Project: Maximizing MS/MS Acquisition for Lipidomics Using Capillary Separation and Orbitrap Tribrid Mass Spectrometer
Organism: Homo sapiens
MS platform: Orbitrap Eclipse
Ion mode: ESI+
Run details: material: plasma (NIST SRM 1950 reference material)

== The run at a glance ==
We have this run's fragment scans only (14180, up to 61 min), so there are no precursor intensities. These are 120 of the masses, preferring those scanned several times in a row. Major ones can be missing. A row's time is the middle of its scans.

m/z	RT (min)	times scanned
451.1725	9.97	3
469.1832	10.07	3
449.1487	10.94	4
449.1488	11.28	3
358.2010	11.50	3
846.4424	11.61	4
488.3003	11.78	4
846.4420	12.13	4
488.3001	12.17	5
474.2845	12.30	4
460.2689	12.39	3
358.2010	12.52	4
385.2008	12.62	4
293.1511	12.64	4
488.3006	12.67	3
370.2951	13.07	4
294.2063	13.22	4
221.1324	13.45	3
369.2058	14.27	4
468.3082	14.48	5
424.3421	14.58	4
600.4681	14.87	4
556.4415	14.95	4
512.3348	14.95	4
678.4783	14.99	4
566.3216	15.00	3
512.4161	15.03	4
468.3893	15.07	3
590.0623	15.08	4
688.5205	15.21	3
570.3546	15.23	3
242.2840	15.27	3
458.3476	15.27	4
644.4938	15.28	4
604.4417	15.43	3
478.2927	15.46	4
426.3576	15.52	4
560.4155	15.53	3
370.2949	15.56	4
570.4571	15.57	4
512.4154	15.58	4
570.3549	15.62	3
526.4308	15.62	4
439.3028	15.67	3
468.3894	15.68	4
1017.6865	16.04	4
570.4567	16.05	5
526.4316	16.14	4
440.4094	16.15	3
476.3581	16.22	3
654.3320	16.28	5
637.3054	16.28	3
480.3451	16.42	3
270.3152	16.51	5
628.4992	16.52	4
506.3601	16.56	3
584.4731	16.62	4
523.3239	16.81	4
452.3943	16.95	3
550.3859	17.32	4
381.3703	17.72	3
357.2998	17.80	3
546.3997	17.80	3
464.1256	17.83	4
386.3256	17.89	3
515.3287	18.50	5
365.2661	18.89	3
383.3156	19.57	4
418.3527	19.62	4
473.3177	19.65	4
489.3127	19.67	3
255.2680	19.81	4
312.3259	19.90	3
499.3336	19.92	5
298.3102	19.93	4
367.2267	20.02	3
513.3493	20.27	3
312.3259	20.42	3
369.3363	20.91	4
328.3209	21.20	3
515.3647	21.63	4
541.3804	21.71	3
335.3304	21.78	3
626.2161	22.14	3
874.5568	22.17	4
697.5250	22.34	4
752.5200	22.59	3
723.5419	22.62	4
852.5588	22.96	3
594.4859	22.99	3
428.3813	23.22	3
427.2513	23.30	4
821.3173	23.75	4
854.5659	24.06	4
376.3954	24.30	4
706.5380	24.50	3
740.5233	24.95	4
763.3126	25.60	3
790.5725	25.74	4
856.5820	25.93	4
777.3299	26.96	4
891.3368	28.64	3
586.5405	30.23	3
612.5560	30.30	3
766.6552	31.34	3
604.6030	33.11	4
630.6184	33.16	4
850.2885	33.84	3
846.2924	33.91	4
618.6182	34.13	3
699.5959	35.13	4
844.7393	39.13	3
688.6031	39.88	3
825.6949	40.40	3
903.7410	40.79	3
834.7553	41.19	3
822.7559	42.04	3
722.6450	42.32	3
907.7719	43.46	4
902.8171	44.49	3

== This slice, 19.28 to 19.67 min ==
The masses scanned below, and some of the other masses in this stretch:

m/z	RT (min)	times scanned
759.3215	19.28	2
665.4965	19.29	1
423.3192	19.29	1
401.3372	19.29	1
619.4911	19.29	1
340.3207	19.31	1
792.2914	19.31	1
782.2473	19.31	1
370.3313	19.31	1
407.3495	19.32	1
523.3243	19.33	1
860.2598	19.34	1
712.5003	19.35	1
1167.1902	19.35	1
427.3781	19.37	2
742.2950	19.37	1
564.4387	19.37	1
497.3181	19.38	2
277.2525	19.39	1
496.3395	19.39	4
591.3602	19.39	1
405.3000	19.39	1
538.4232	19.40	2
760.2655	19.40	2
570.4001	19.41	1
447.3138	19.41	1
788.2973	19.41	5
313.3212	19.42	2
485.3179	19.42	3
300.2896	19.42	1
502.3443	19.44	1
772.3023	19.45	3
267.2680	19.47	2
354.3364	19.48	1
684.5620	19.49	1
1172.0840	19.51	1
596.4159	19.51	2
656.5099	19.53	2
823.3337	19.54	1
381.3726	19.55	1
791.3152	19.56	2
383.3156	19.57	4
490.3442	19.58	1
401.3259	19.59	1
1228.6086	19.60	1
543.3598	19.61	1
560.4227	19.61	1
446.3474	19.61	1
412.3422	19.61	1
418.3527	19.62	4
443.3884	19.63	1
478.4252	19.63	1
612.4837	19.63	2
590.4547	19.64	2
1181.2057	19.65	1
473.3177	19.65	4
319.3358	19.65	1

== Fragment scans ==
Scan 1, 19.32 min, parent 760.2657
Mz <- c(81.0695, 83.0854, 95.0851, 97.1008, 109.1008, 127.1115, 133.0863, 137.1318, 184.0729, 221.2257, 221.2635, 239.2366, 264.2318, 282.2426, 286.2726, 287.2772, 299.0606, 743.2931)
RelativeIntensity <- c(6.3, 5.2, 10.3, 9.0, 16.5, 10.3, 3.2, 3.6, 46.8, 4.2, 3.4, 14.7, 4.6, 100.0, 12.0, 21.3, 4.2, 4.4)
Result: Fragments with one fitting formula: 127.1115 C8H15O+, 109.1008 C8H13+, 97.1008 C7H13+, 95.0851 C7H11+, 83.0854 C6H11+, 81.0695 C6H9+. No formula scored well. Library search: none.

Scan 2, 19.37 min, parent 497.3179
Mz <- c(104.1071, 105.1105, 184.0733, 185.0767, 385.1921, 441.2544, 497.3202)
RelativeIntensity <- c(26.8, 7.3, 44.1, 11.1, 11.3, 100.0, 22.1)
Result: Neutral losses: C4H8 to 441.2544. Fragments with one fitting formula: 104.1071 C5H14NO+. Possible markers: 104.1071 (choline). No formula scored well. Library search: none.

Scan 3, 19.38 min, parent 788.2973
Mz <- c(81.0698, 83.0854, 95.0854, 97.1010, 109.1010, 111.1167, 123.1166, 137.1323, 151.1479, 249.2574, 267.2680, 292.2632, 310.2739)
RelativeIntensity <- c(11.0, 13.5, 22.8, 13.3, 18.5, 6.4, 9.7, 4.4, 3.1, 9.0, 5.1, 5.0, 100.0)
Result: Fragments with one fitting formula: 123.1166 C9H15+, 111.1167 C8H15+, 109.1010 C8H13+, 97.1010 C7H13+, 95.0854 C7H11+, 83.0854 C6H11+, 81.0698 C6H9+. No formula scored well. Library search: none.

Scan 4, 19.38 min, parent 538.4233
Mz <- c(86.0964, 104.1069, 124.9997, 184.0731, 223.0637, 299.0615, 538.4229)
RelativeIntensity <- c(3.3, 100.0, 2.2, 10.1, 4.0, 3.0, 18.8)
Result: Likely formula C28H60NO6P ([M+H]+, ion C28H61NO6P+).
Fragment ions:
- m/z 538.4229 C28H61NO6P+ precursor
- m/z 184.0731 C5H15NO4P+
- m/z 104.1069 C5H14NO+

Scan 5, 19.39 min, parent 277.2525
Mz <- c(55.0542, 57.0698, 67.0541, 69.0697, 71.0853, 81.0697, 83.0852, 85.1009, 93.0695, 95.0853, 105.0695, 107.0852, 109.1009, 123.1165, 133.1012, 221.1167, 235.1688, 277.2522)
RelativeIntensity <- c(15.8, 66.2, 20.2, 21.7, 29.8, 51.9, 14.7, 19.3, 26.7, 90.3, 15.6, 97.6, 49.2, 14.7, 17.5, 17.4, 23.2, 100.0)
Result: Composition C19H33O+; not identified further.
Fragment ions:
- m/z 277.2522 C19H33O+ precursor
- m/z 133.1012 C10H13+
- m/z 123.1165 C9H15+
- m/z 109.1009 C8H13+
- m/z 107.0852 C8H11+
- m/z 105.0695 C8H9+
- m/z 95.0853 C7H11+
- m/z 93.0695 C7H9+
- m/z 85.1009 C6H13+
- m/z 83.0852 C6H11+
- m/z 81.0697 C6H9+
- m/z 71.0853 C5H11+
- m/z 69.0697 C5H9+
- m/z 67.0541 C5H7+
- m/z 57.0698 C4H9+
- m/z 55.0542 C4H7+

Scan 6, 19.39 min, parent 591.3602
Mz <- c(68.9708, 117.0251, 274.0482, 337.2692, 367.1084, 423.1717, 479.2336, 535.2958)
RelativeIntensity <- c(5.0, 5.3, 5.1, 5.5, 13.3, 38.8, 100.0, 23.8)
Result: Neutral losses: C4H8 to 535.2958. Candidate ion formulas, none certain: C27H51N4O10+ 0.31. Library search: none.

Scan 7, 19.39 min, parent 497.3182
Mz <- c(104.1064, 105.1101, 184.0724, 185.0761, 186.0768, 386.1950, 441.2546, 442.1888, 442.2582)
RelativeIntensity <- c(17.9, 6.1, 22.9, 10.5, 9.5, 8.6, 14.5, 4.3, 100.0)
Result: Neutral losses: C4H8 to 441.2546. Fragments with one fitting formula: 104.1064 C5H14NO+. Possible markers: 104.1064 (choline). No formula scored well. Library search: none.

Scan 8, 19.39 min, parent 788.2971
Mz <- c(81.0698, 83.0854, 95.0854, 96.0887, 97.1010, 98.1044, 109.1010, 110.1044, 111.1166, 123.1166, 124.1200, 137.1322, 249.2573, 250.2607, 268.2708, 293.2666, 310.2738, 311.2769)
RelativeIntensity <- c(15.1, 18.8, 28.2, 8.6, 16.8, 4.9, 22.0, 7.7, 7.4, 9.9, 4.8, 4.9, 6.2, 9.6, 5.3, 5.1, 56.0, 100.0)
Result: Fragments with one fitting formula: 123.1166 C9H15+, 111.1166 C8H15+, 109.1010 C8H13+, 97.1010 C7H13+, 95.0854 C7H11+, 83.0854 C6H11+, 81.0698 C6H9+. No formula scored well. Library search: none.

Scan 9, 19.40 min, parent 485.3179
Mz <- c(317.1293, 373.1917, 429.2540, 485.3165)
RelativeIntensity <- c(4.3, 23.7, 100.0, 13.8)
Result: Tentative composition C30H46O3P+. Class: Benzene and substituted derivatives.
Fragment ions:
- m/z 485.3165 C30H46O3P+ precursor
- m/z 429.2540 C26H38O3P+ (loss of C4H8)
- m/z 373.1917 C22H30O3P+
- m/z 317.1293 C18H22O3P+

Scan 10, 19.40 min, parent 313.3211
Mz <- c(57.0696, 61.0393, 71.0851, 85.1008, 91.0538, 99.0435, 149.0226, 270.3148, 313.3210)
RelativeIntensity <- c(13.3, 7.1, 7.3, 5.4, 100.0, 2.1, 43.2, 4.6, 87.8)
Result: Fragments with one fitting formula: 91.0538 C7H7+, 85.1008 C6H13+, 71.0851 C5H11+, 57.0696 C4H9+. Possible markers: 91.0538 (benzyl or tropylium). No formula scored well. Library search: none.

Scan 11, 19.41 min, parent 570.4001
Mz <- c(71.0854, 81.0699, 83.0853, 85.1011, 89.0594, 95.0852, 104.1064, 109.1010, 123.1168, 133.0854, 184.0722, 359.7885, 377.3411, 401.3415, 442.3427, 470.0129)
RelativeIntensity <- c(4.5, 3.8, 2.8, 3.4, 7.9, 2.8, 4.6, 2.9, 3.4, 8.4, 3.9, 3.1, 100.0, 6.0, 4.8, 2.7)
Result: Tentatively CCCCCCCCCCCCCCCCCCCc1cc(O)cc(OC2OC(C(=O)O)C(O)C(O)C2O)c1 or a related isomer (C31H52O8, [M+NH4]+).
Fragment ions:
- m/z 401.3415 C27H45O2+
- m/z 377.3411 C25H45O2+
- m/z 71.0854 C5H11+

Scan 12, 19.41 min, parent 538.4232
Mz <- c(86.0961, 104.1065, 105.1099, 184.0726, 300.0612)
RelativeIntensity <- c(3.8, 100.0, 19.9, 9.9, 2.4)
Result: Composition C28H61NO6P+; not identified further.
Fragment ions:
- m/z 184.0726 C5H15NO4P+
- m/z 104.1065 C5H14NO+

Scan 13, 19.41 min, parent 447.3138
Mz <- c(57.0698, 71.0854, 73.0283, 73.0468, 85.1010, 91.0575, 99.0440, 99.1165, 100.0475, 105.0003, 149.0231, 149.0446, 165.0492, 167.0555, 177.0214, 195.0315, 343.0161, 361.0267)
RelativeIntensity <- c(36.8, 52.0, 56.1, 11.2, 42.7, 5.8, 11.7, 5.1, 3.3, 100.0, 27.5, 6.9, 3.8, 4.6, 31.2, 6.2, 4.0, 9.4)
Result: Candidate ion formulas, none certain: C24H47O5S+ 0.59. If right, neutral C24H46O5S, [M+H]+. If C24H47O5S+: fragment formulas: 195.0315 C6H11O5S+, 177.0214 C6H9O4S+, 149.0446 C5H9O5+, 105.0003 C3H5O2S+, 99.1165 C7H15+, 99.0440 C5H7O2+, 91.0575 C4H11S+, 85.1010 C6H13+, 73.0283 C3H5O2+, 71.0854 C5H11+, 57.0698 C4H9+. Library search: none.

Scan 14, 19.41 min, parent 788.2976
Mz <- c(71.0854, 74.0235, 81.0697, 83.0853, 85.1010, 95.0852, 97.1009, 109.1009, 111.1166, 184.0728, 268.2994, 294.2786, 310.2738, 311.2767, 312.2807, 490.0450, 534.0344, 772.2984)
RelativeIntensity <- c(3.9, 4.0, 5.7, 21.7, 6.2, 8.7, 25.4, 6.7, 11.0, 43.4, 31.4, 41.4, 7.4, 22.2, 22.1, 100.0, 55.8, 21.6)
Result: Fragments with one fitting formula: 111.1166 C8H15+, 109.1009 C8H13+, 97.1009 C7H13+, 95.0852 C7H11+, 85.1010 C6H13+, 83.0853 C6H11+, 81.0697 C6H9+. No formula scored well. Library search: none.

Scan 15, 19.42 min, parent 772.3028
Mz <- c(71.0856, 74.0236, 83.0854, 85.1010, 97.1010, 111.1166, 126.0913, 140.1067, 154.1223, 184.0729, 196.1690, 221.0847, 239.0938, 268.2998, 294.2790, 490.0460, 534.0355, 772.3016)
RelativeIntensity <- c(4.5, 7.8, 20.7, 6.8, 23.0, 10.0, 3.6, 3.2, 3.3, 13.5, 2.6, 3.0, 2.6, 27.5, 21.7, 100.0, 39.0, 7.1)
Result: Fragments with one fitting formula: 111.1166 C8H15+, 97.1010 C7H13+, 85.1010 C6H13+, 83.0854 C6H11+, 74.0236 C2H4NO2+. No formula scored well. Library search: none.

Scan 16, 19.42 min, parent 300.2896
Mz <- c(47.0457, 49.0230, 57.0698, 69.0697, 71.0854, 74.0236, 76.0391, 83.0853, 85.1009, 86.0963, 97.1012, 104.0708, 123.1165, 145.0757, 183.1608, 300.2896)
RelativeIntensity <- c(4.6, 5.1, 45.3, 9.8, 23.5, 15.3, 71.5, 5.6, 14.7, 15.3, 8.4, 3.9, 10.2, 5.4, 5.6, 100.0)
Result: Composition C18H38NO2+; not identified further. Class: Carboxylic acids and derivatives. Possibly formed in the source.
Fragment ions:
- m/z 300.2896 C18H38NO2+ precursor
- m/z 123.1165 C9H15+
- m/z 104.0708 C4H10NO2+
- m/z 97.1012 C7H13+
- m/z 86.0963 C5H12N+
- m/z 85.1009 C6H13+
- m/z 83.0853 C6H11+
- m/z 76.0391 C2H6NO2+
- m/z 74.0236 C2H4NO2+
- m/z 71.0854 C5H11+
- m/z 69.0697 C5H9+
- m/z 57.0698 C4H9+

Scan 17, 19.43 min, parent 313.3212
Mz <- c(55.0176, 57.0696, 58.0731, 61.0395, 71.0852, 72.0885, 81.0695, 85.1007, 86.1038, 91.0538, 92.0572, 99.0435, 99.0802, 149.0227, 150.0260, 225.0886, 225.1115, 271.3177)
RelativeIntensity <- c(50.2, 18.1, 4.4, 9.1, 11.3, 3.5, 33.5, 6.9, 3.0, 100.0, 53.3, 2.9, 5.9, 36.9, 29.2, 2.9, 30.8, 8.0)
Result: Fragments with one fitting formula: 99.0802 C6H11O+, 91.0538 C7H7+, 85.1007 C6H13+, 81.0695 C6H9+, 71.0852 C5H11+, 57.0696 C4H9+, 55.0176 C3H3O+. Possible markers: 91.0538 (benzyl or tropylium). No formula scored well. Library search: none.

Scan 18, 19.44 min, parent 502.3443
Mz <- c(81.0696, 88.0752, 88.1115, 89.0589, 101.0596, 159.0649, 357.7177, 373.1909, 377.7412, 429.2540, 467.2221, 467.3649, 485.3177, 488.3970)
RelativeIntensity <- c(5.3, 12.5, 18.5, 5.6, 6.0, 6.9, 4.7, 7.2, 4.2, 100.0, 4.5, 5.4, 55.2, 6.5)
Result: Neutral losses: NH3 to 485.3177. Fragments with one fitting formula: 159.0649 C7H11O4+, 101.0596 C5H9O2+, 89.0589 C4H9O2+, 88.1115 C5H14N+, 88.0752 C4H10NO+, 81.0696 C6H9+. Candidate ion formulas, none certain: C30H49NO3P+ 0.15. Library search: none.

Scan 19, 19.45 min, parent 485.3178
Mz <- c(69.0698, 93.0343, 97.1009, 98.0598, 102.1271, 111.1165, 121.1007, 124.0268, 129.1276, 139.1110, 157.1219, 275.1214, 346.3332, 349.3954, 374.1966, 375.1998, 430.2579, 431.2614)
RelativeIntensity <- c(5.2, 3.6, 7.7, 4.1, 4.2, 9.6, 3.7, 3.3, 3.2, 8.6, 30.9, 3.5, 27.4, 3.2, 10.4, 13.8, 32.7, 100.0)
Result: Fragments with one fitting formula: 157.1219 C9H17O2+, 139.1110 C9H15O+, 111.1165 C8H15+, 97.1009 C7H13+, 69.0698 C5H9+. No formula scored well. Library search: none.

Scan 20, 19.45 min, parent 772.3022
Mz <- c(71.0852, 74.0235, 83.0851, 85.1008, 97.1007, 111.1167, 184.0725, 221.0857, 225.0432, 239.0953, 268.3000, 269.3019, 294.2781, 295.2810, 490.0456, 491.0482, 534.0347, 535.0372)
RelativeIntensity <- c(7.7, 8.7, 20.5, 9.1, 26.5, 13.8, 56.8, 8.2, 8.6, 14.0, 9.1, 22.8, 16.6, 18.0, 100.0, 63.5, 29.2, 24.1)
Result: Fragments with one fitting formula: 111.1167 C8H15+, 97.1007 C7H13+, 85.1008 C6H13+, 83.0851 C6H11+, 74.0235 C2H4NO2+, 71.0852 C5H11+. No formula scored well. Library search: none.

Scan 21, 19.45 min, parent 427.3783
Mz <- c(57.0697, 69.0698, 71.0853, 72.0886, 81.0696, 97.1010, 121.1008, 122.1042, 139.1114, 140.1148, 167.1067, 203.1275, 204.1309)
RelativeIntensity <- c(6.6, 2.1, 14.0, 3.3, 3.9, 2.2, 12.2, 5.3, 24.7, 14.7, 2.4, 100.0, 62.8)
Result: Likely formula C26H50O4 ([M+H]+, ion C26H51O4+). Class: Fatty Acyls.
Fragment ions:
- m/z 203.1275 C10H19O4+
- m/z 139.1114 C9H15O+
- m/z 121.1008 C9H13+
- m/z 71.0853 C5H11+
- m/z 57.0697 C4H9+

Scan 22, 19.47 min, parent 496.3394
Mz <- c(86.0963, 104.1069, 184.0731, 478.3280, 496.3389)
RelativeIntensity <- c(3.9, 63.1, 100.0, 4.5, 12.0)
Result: Lipid: LPC 16:0 (C24H50NO7P, [M+H]+).
Fragment ions:
- m/z 496.3389 C24H51NO7P+ precursor
- m/z 478.3280 C24H49NO6P+ (loss of H2O)
- m/z 184.0731 C5H15NO4P+
- m/z 104.1069 C5H14NO+

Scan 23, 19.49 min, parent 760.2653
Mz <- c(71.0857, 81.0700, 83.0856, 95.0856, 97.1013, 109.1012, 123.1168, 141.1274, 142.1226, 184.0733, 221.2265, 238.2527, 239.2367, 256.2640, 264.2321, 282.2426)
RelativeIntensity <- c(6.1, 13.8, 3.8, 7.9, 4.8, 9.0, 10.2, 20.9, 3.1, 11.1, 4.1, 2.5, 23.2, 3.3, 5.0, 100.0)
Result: Fragments with one fitting formula: 141.1274 C9H17O+, 123.1168 C9H15+, 109.1012 C8H13+, 95.0856 C7H11+, 81.0700 C6H9+, 71.0857 C5H11+. No formula scored well. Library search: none.

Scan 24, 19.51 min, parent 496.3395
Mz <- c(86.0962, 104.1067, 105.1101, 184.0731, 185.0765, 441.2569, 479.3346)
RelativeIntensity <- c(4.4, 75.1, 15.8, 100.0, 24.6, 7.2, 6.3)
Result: [M+H]+ of LPC 16:0, C24H50NO7P (rule-based lipid annotation).
Fragment ions:
- m/z 184.0731 C5H15NO4P+
- m/z 104.1067 C5H14NO+
- m/z 86.0962 C5H12N+

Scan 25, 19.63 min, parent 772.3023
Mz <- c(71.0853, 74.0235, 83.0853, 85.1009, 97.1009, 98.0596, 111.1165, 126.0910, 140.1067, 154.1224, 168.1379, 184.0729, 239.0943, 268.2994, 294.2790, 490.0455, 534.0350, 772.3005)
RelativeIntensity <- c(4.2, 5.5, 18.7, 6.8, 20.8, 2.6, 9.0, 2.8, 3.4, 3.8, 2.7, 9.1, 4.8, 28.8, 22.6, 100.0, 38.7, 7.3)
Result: Fragments with one fitting formula: 111.1165 C8H15+, 97.1009 C7H13+, 85.1009 C6H13+, 83.0853 C6H11+, 74.0235 C2H4NO2+. No formula scored well. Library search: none.

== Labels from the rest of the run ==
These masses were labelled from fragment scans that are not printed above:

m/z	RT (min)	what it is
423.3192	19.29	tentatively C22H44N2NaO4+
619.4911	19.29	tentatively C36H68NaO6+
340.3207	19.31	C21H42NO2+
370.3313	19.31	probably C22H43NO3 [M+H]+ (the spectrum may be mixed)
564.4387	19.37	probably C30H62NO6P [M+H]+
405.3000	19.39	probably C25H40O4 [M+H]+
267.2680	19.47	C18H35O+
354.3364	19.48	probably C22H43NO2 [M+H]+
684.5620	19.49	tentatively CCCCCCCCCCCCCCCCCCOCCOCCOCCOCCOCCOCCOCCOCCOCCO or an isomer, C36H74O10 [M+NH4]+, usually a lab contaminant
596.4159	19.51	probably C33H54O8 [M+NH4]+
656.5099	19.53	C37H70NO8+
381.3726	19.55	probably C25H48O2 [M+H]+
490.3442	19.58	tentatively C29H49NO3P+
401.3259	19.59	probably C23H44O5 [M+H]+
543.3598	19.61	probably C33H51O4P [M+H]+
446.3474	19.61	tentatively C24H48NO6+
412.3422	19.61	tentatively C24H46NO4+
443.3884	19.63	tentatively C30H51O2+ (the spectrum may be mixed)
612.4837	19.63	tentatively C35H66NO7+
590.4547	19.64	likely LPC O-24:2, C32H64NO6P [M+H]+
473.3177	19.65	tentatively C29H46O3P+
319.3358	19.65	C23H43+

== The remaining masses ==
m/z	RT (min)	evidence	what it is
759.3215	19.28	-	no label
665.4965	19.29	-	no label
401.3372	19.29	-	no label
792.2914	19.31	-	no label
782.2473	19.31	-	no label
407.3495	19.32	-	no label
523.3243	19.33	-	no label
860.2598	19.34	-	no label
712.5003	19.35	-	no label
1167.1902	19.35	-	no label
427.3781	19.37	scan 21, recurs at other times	probably C26H50O4 [M+H]+ (perhaps background, or a peak's tail)
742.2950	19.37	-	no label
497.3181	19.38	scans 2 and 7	no label
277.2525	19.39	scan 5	C19H33O+
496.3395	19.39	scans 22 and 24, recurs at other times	LPC 16:0, C24H50NO7P [M+H]+ (perhaps background, or a peak's tail)
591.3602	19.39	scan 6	no label
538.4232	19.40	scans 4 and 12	probably C28H60NO6P [M+H]+
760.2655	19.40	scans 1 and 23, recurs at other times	no label (perhaps background, or a peak's tail)
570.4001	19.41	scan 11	tentatively CCCCCCCCCCCCCCCCCCCc1cc(O)cc(OC2OC(C(=O)O)C(O)C(O)C2O)c1 or an isomer, C31H52O8 [M+NH4]+
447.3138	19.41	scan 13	no label
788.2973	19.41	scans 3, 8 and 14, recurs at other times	no label (perhaps background, or a peak's tail)
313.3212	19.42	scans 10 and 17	no label
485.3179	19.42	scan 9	tentatively C30H46O3P+
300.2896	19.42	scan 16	C18H38NO2+
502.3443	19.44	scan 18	no label
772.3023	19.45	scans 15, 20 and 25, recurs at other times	no label (perhaps background, or a peak's tail)
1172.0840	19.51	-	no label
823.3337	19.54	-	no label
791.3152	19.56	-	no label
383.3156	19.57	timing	probably [M+H-H2O]+ of the molecule that gives 401.3259 (C23H44O5)
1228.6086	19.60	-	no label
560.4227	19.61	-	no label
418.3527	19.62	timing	probably [M+NH4]+ of the molecule that gives 401.3259 (C23H44O5)
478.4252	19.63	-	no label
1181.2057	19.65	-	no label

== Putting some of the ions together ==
- At 19.59 min, 3 masses probably come from one molecule, C23H44O5: 401.3259 [M+H]+, 418.3527 [M+NH4]+ and 383.3156 [M+H-H2O]+.